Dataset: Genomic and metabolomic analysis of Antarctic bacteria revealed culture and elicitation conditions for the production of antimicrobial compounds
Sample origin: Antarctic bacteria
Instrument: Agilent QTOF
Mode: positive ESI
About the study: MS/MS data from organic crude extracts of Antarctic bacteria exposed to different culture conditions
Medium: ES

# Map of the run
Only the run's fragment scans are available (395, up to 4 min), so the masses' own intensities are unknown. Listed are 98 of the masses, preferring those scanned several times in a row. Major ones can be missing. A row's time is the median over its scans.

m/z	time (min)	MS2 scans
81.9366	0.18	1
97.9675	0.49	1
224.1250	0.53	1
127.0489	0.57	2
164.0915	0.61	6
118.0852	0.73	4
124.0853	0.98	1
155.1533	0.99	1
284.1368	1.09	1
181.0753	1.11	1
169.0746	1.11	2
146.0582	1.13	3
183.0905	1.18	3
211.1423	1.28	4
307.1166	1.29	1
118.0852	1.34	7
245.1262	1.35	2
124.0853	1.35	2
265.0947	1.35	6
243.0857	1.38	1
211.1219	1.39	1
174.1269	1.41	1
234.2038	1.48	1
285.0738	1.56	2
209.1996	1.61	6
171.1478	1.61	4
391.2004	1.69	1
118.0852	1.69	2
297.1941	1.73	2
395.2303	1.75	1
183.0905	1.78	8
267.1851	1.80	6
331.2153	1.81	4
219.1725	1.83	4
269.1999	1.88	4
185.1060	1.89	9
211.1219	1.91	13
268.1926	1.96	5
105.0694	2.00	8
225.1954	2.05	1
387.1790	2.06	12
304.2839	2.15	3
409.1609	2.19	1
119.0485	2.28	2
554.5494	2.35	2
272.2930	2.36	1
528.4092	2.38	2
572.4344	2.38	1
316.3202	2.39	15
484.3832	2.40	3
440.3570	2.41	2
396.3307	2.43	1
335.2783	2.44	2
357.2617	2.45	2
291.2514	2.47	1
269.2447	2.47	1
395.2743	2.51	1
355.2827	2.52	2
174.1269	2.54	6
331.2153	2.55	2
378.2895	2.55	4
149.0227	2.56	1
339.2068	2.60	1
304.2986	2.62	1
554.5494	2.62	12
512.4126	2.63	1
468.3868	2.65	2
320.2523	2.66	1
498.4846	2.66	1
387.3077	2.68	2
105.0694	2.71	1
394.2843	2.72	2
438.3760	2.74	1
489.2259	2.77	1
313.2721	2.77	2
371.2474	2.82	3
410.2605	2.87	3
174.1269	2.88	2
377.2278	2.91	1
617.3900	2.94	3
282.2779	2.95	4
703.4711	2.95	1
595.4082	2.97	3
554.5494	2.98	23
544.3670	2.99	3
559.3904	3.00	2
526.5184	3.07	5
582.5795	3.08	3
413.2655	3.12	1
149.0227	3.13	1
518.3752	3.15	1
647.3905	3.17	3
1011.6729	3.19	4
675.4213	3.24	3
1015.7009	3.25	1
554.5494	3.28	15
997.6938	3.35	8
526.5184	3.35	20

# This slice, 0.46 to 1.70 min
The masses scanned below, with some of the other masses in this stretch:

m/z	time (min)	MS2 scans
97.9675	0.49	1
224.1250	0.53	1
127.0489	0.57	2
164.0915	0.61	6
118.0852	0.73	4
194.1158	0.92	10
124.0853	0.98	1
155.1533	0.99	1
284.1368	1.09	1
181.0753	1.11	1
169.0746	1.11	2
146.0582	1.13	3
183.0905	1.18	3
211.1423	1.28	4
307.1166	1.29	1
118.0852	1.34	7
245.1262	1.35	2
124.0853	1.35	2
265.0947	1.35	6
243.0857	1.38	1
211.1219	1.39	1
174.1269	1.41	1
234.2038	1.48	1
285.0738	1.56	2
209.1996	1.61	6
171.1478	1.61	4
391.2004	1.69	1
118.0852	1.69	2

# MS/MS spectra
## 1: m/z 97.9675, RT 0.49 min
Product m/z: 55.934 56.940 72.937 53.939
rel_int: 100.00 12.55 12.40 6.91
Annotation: Reads as inorganic or metal-containing ion. Confidence 0.80.

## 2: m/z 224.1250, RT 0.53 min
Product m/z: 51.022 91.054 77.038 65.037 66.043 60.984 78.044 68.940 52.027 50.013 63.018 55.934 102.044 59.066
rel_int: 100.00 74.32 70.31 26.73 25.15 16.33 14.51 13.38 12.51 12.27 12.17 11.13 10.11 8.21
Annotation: The ion is C12H18NO3+. A better scan would help confirm this. Confidence 0.94.
Peaks: 51.022 C4H3+; 65.037 C5H5+; 77.038 C6H5+; 91.054 C7H7+

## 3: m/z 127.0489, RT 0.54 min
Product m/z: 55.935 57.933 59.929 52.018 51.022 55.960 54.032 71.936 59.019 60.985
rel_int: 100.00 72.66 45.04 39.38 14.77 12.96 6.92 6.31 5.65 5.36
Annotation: The ion is C5H7N2O2+. A better scan would help confirm this. Some main peaks are unassigned, so the spectrum may be mixed.

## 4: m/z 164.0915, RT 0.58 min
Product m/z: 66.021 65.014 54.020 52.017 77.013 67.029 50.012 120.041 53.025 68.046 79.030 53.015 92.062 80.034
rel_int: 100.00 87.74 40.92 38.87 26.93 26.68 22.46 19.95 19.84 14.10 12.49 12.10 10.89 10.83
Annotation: Likely 6-dimethylaminopurine, CN(C)c1ncnc2nc[nH]c12 (C7H9N5, [M+H]+). Confidence 0.85.
Candidates for C7H9N5 [M+H]+, with the chance of each: 0.85 6-dimethylaminopurine, CN(C)c1ncnc2nc[nH]c12; 0.15 something else
Peaks: 52.017 C3H2N+; 65.014 C3HN2+ loss of C4H9N3; 67.029 C3H3N2+ loss of C4H7N3; 77.013 C4HN2+ loss of C3H9N3; 79.030 C4H3N2+ loss of C3H7N3

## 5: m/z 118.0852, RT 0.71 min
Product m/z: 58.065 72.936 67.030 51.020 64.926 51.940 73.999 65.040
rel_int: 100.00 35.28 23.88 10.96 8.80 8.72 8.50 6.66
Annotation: The ion is C5H12NO2+. A better scan would help confirm this. Confidence 0.96.
Peaks: 58.065 C3H8N+ loss of C2H4O2

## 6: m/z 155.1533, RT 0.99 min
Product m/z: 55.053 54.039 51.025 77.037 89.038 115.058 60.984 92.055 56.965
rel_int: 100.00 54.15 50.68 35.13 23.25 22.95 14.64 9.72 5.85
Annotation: C9H19N2+; most likely C9H18N2 as [M+H]+. No structure assigned. Some main peaks are unassigned, so the spectrum may be mixed.

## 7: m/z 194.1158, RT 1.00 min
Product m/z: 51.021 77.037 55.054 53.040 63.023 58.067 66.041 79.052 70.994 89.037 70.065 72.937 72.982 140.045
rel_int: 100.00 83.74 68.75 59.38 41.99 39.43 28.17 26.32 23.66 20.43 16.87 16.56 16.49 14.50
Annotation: The ion is C11H16NO2+. Some main peaks are unassigned, so the spectrum may be mixed.

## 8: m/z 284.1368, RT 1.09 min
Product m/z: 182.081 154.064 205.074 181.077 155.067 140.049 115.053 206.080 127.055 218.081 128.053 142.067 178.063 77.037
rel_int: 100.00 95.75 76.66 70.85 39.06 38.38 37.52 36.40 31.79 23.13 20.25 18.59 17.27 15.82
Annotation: C16H18N3O2+; most likely C16H17N3O2 as [M+H]+. No structure assigned. Confidence 0.78. Likely class: Harmala alkaloids.
Peaks: 77.037 C6H5+; 115.053 C9H7+; 127.055 C10H7+; 140.049 C10H6N+; 154.064 C11H8N+; 178.063 C13H8N+; 205.074 C14H9N2+

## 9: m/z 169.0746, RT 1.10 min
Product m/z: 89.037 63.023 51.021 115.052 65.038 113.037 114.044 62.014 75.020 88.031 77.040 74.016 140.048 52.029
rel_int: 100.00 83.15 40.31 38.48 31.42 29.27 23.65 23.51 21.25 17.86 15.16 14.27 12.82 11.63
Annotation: Tentatively Norharman, c1ccc2c(c1)[nH]c1cnccc12 (C11H8N2, [M+H]+). Confidence 0.52.
Candidates for C11H8N2 [M+H]+, with the chance of each: 0.52 Norharman, c1ccc2c(c1)[nH]c1cnccc12; 0.04 C1=Cc2c[nH]c3cccc(c23)C=N1; 0.44 something else
Peaks: 51.021 C4H3+; 63.023 C5H3+; 65.038 C5H5+; 89.037 C7H5+ loss of C4H4N2; 113.037 C9H5+ loss of C2H4N2; 115.052 C9H7+ loss of C2H2N2; 140.048 C10H6N+ loss of CH3N

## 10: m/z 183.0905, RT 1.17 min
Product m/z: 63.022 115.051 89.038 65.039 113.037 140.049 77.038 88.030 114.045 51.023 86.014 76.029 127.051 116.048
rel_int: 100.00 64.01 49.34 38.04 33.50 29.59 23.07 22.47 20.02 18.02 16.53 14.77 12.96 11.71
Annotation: Tentatively Harman, Cc1nccc2c1[nH]c1ccccc12 (C12H10N2, [M+H]+). Confidence 0.52.
Candidates for C12H10N2 [M+H]+, with the chance of each: 0.52 Harman, Cc1nccc2c1[nH]c1ccccc12; 0.03 Marinoquinoline A, Cc1nc2ccccc2c2cc[nH]c12; 0.45 something else
Peaks: 51.023 C4H3+; 63.022 C5H3+; 65.039 C5H5+; 77.038 C6H5+; 89.038 C7H5+ loss of C5H6N2; 113.037 C9H5+ loss of C3H6N2; 116.048 C8H6N+ loss of C4H5N; 140.049 C10H6N+ loss of C2H5N

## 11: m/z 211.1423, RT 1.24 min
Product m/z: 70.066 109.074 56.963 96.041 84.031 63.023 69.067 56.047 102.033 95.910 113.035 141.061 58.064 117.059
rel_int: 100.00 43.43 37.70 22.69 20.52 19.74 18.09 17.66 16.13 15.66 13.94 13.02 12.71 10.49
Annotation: C11H19N2O2+; most likely C11H18N2O2 as [M+H]+. No structure assigned. Confidence 0.91. Likely class: Carboxylic acids and derivatives. A better scan would help confirm this.
Peaks: 58.064 C3H8N+; 63.023 C5H3+; 70.066 C4H8N+; 102.033 C7H4N+; 109.074 C6H9N2+; 113.035 C4H5N2O2+ loss of C7H14

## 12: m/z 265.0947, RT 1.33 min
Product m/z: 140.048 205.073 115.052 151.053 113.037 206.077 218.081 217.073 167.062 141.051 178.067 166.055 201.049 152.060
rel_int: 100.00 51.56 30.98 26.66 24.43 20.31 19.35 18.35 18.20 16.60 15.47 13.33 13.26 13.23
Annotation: C16H13N2O2+; most likely C16H12N2O2 as [M+H]+. No structure assigned. A better scan would help confirm this. Confidence 0.81.
Candidates for C16H12N2O2 [M+H]+, with the chance of each: 0.35 Perlolyrine, OCc1ccc(-c2nccc3c2[nH]c2ccccc23)o1; 0.06 OCc1ccc(-c2nccc3[nH]c4ccccc4c23)o1; 0.59 something else
Peaks: 113.037 C9H5+; 140.048 C10H6N+; 151.053 C12H7+; 217.073 C15H9N2+ loss of CH4O2

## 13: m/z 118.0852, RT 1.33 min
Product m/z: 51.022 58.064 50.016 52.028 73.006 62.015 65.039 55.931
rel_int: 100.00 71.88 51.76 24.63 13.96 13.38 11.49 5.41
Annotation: Best ion formula, uncertain: C5H12NO2+. Confidence 0.67. Likely class: Carboxylic acids and derivatives.
Peaks: 51.022 C4H3+; 58.064 C3H8N+ loss of C2H4O2; 65.039 C5H5+ loss of 2 H2O + NH3

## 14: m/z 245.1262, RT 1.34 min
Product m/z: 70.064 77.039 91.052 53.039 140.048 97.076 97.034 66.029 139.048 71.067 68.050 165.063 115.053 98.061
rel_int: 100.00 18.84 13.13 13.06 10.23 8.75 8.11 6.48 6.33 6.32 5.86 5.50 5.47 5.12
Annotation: [M+H]+ of C14H16N2O2; a weak lead is cyclo(L-Phe-D-Pro), O=C1NC(Cc2ccccc2)C(=O)N2CCCC12 or something close to it. Confidence 0.67.
Peaks: 53.039 C4H5+; 68.050 C4H6N+; 70.064 C4H8N+; 77.039 C6H5+; 91.052 C7H7+; 97.076 C5H9N2+; 98.061 C5H8NO+; 115.053 C9H7+; 139.048 C6H7N2O2+; 140.048 C10H6N+

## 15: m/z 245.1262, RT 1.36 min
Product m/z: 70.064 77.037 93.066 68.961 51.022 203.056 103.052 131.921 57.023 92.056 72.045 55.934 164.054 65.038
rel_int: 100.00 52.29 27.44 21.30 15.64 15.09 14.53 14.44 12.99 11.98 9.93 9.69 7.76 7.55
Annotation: Best ion formula, uncertain: C14H17N2O2+. Confidence 0.73.
Candidates for C14H16N2O2 [M+H]+, with the chance of each: 0.10 cyclo(L-Phe-D-Pro), O=C1NC(Cc2ccccc2)C(=O)N2CCCC12; 0.90 something else
Peaks: 51.022 C4H3+; 65.038 C5H5+; 70.064 C4H8N+; 72.045 C3H6NO+; 77.037 C6H5+; 93.066 C2H9N2O2+

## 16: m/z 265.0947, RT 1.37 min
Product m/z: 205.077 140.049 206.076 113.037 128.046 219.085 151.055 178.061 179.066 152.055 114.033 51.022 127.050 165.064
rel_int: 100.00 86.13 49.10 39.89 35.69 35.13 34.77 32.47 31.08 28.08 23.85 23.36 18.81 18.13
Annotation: C16H13N2O2+; most likely C16H12N2O2 as [M+H]+. No structure assigned. A better scan would help confirm this. Confidence 0.80.
Candidates for C16H12N2O2 [M+H]+, with the chance of each: 0.34 Perlolyrine, OCc1ccc(-c2nccc3c2[nH]c2ccccc23)o1; 0.66 something else
Peaks: 51.022 C4H3+; 113.037 C9H5+; 127.050 C5H7N2O2+; 140.049 C10H6N+; 151.055 C12H7+; 165.064 C8H9N2O2+; 205.077 C14H9N2+ loss of C2H4O2

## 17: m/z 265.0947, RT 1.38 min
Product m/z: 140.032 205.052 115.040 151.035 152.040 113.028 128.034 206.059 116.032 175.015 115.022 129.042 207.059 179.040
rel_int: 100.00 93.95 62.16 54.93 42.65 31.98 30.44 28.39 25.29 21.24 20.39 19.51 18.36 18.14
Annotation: The ion is C16H13N2O2+. A better scan would help confirm this. Some main peaks are unassigned, so the spectrum may be mixed.

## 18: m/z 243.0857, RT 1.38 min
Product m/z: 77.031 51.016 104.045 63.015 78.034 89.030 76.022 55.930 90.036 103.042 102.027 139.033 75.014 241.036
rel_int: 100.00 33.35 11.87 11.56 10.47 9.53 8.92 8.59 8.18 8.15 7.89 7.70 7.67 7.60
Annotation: The ion is C12H11N4O2+. A better scan would help confirm this. Some main peaks are unassigned, so the spectrum may be mixed.

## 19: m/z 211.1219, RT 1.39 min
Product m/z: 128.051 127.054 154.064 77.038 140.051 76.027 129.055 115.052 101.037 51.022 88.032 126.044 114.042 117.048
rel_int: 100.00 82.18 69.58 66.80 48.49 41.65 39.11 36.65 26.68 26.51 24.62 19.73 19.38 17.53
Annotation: C14H15N2+; most likely C14H14N2 as [M+H]+. No structure assigned. A better scan would help confirm this. Confidence 0.72.
Peaks: 51.022 C4H3+; 77.038 C6H5+; 101.037 C8H5+; 127.054 C10H7+ loss of C4H8N2; 140.051 C10H6N+ loss of C4H9N; 154.064 C11H8N+ loss of C3H7N

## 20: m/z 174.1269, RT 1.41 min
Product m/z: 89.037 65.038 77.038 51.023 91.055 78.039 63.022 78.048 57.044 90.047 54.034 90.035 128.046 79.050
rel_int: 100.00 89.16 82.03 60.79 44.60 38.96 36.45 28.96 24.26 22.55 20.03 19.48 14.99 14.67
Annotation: Tentatively 2,2,4-Trimethyl-1,2-dihydroquinoline, CC1=CC(C)(C)Nc2ccccc21 (C12H15N, [M+H]+). Confidence 0.52.
Candidates for C12H15N [M+H]+, with the chance of each: 0.52 2,2,4-Trimethyl-1,2-dihydroquinoline, CC1=CC(C)(C)Nc2ccccc21; 0.48 something else
Peaks: 51.023 C4H3+; 54.034 C3H4N+; 63.022 C5H3+; 65.038 C5H5+; 77.038 C6H5+ loss of C6H11N; 89.037 C7H5+ loss of C5H11N; 91.055 C7H7+ loss of C5H9N

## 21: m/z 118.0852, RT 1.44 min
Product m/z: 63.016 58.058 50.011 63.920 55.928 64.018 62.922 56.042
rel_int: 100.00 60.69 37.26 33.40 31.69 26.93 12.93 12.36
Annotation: Best ion formula, uncertain: C5H12NO2+. Some main peaks are unassigned, so the spectrum may be mixed.

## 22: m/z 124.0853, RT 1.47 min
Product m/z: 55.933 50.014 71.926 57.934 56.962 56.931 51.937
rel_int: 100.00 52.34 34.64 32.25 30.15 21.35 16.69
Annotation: Reads as inorganic or metal-containing ion. A better scan would help confirm this. Confidence 0.77.

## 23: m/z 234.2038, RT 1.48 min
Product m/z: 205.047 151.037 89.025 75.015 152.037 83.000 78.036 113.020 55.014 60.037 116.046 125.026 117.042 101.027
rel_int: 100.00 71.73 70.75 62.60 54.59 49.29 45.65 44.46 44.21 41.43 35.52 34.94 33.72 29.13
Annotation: Best ion formula, uncertain: C12H28NO3+. A better scan would help confirm this. Some main peaks are unassigned, so the spectrum may be mixed.

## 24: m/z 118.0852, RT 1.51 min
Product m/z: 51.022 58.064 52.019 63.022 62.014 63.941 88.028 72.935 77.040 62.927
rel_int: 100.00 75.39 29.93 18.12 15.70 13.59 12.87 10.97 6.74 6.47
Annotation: Best ion formula, uncertain: C5H12NO2+. A better scan would help confirm this. Confidence 0.88.
Peaks: 51.022 C4H3+; 52.019 C3H2N+; 58.064 C3H8N+ loss of C2H4O2

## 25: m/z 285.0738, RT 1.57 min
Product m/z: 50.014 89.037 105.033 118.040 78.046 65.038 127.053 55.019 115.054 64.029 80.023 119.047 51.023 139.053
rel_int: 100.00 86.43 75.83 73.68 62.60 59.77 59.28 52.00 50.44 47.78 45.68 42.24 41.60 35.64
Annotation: Low-mass fragments fit 115.054 C9H7+, 55.019 C3H3O+. Tentative formulas, best first: C11H14ClN4O3+, score 0.08. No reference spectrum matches.

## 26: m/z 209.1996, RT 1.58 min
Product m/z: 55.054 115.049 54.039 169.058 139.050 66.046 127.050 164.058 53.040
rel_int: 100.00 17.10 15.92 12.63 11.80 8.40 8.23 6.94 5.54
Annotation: The ion is C13H25N2+. A better scan would help confirm this. Confidence 0.96.
Candidates for C13H24N2 [M+H]+, with the chance of each: 0.13 N,N'-dicyclohexylmethanimidamide, C(=NC1CCCCC1)NC1CCCCC1; 0.87 something else
Peaks: 53.040 C4H5+; 55.054 C4H7+

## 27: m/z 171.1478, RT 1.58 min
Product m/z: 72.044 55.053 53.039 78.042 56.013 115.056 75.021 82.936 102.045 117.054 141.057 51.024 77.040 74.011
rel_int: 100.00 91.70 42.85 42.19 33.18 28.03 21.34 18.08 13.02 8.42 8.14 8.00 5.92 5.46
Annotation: C9H19N2O+; most likely C9H18N2O as [M+H]+. No structure assigned. Confidence 0.76.
Peaks: 51.024 C4H3+; 53.039 C4H5+; 55.053 C4H7+; 56.013 C2H2NO+; 72.044 C3H6NO+ loss of C6H13N

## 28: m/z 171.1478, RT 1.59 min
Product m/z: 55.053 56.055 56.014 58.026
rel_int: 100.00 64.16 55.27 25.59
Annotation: C9H19N2O+; most likely C9H18N2O as [M+H]+. No structure assigned. Confidence 0.72.
Candidates for C9H18N2O [M+H]+, with the chance of each: 0.10 C=CC(C)C(=O)NCCCCN (in silico); 0.90 something else
Peaks: 55.053 C4H7+; 56.014 C2H2NO+

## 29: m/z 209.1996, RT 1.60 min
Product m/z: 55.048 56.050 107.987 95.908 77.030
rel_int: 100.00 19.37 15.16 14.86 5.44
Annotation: Best ion formula, uncertain: C13H25N2+. A better scan would help confirm this. Some main peaks are unassigned, so the spectrum may be mixed.

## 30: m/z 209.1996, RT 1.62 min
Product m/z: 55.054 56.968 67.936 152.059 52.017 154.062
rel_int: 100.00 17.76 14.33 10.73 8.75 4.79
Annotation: The ion is C13H25N2+. A better scan would help confirm this. Confidence 0.96.
Peaks: 52.017 C3H2N+; 55.054 C4H7+

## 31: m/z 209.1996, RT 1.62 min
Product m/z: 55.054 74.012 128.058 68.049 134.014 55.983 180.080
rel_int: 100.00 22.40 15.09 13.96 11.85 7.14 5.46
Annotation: The ion is C13H25N2+. A better scan would help confirm this. Confidence 0.97.
Candidates for C13H24N2 [M+H]+, with the chance of each: 0.11 N,N'-dicyclohexylmethanimidamide, C(=NC1CCCCC1)NC1CCCCC1; 0.89 something else
Peaks: 55.054 C4H7+; 68.049 C4H6N+

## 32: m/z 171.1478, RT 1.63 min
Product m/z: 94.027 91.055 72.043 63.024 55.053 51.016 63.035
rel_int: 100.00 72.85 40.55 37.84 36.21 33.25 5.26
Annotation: C9H19N2O+; most likely C9H18N2O as [M+H]+. No structure assigned. A better scan would help confirm this. Confidence 0.85.
Candidates for C9H18N2O [M+H]+, with the chance of each: 0.11 3-Cyclohexyl-1,1-dimethylurea, CN(C)C(=O)NC1CCCCC1; 0.89 something else
Peaks: 55.053 C4H7+; 63.024 C5H3+; 72.043 C3H6NO+ loss of C6H13N; 91.055 C7H7+

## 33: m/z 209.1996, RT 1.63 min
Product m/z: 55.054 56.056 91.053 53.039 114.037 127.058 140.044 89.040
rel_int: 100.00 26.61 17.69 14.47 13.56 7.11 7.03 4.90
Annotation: The ion is C13H25N2+. A better scan would help confirm this. Confidence 0.97.
Peaks: 53.039 C4H5+; 55.054 C4H7+; 91.053 C7H7+

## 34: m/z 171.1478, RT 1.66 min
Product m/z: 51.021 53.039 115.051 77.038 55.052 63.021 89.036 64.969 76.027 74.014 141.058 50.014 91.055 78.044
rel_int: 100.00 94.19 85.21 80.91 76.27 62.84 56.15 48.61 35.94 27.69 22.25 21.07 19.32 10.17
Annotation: The ion is C9H19N2O+. A better scan would help confirm this. Some main peaks are unassigned, so the spectrum may be mixed.

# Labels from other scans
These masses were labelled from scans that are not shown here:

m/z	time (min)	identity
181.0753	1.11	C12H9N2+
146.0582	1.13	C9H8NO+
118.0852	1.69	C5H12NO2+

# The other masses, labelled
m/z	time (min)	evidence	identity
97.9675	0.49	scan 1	probably an inorganic or metal-containing ion
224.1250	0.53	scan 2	probably C12H18NO3+
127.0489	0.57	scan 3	probably C5H7N2O2+ (the spectrum may be mixed)
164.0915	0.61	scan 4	likely 6-dimethylaminopurine, C7H9N5 [M+H]+
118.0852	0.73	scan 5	probably C5H12NO2+
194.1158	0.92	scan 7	probably C11H16NO2+ (the spectrum may be mixed)
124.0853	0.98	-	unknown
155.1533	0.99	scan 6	probably C9H18N2 [M+H]+ (the spectrum may be mixed)
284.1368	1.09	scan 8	probably C16H17N3O2 [M+H]+
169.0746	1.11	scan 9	tentatively Norharman, C11H8N2 [M+H]+
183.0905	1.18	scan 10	tentatively Harman, C12H10N2 [M+H]+
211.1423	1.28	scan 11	probably C11H18N2O2 [M+H]+
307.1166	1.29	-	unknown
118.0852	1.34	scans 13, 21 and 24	tentatively C5H12NO2+
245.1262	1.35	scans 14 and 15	tentatively cyclo(L-Phe-D-Pro) or an isomer, C14H16N2O2 [M+H]+
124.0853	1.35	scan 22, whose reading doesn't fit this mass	unknown
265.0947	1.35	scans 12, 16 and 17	probably C16H12N2O2 [M+H]+
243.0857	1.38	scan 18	probably C12H11N4O2+ (the spectrum may be mixed)
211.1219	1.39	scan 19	probably C14H14N2 [M+H]+
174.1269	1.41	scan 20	tentatively 2,2,4-Trimethyl-1,2-dihydroquinoline, C12H15N [M+H]+, usually a lab contaminant
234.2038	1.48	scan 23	tentatively C12H28NO3+ (the spectrum may be mixed)
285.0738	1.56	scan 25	unknown
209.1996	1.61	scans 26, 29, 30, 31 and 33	probably C13H25N2+
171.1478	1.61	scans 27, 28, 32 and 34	probably C9H18N2O [M+H]+
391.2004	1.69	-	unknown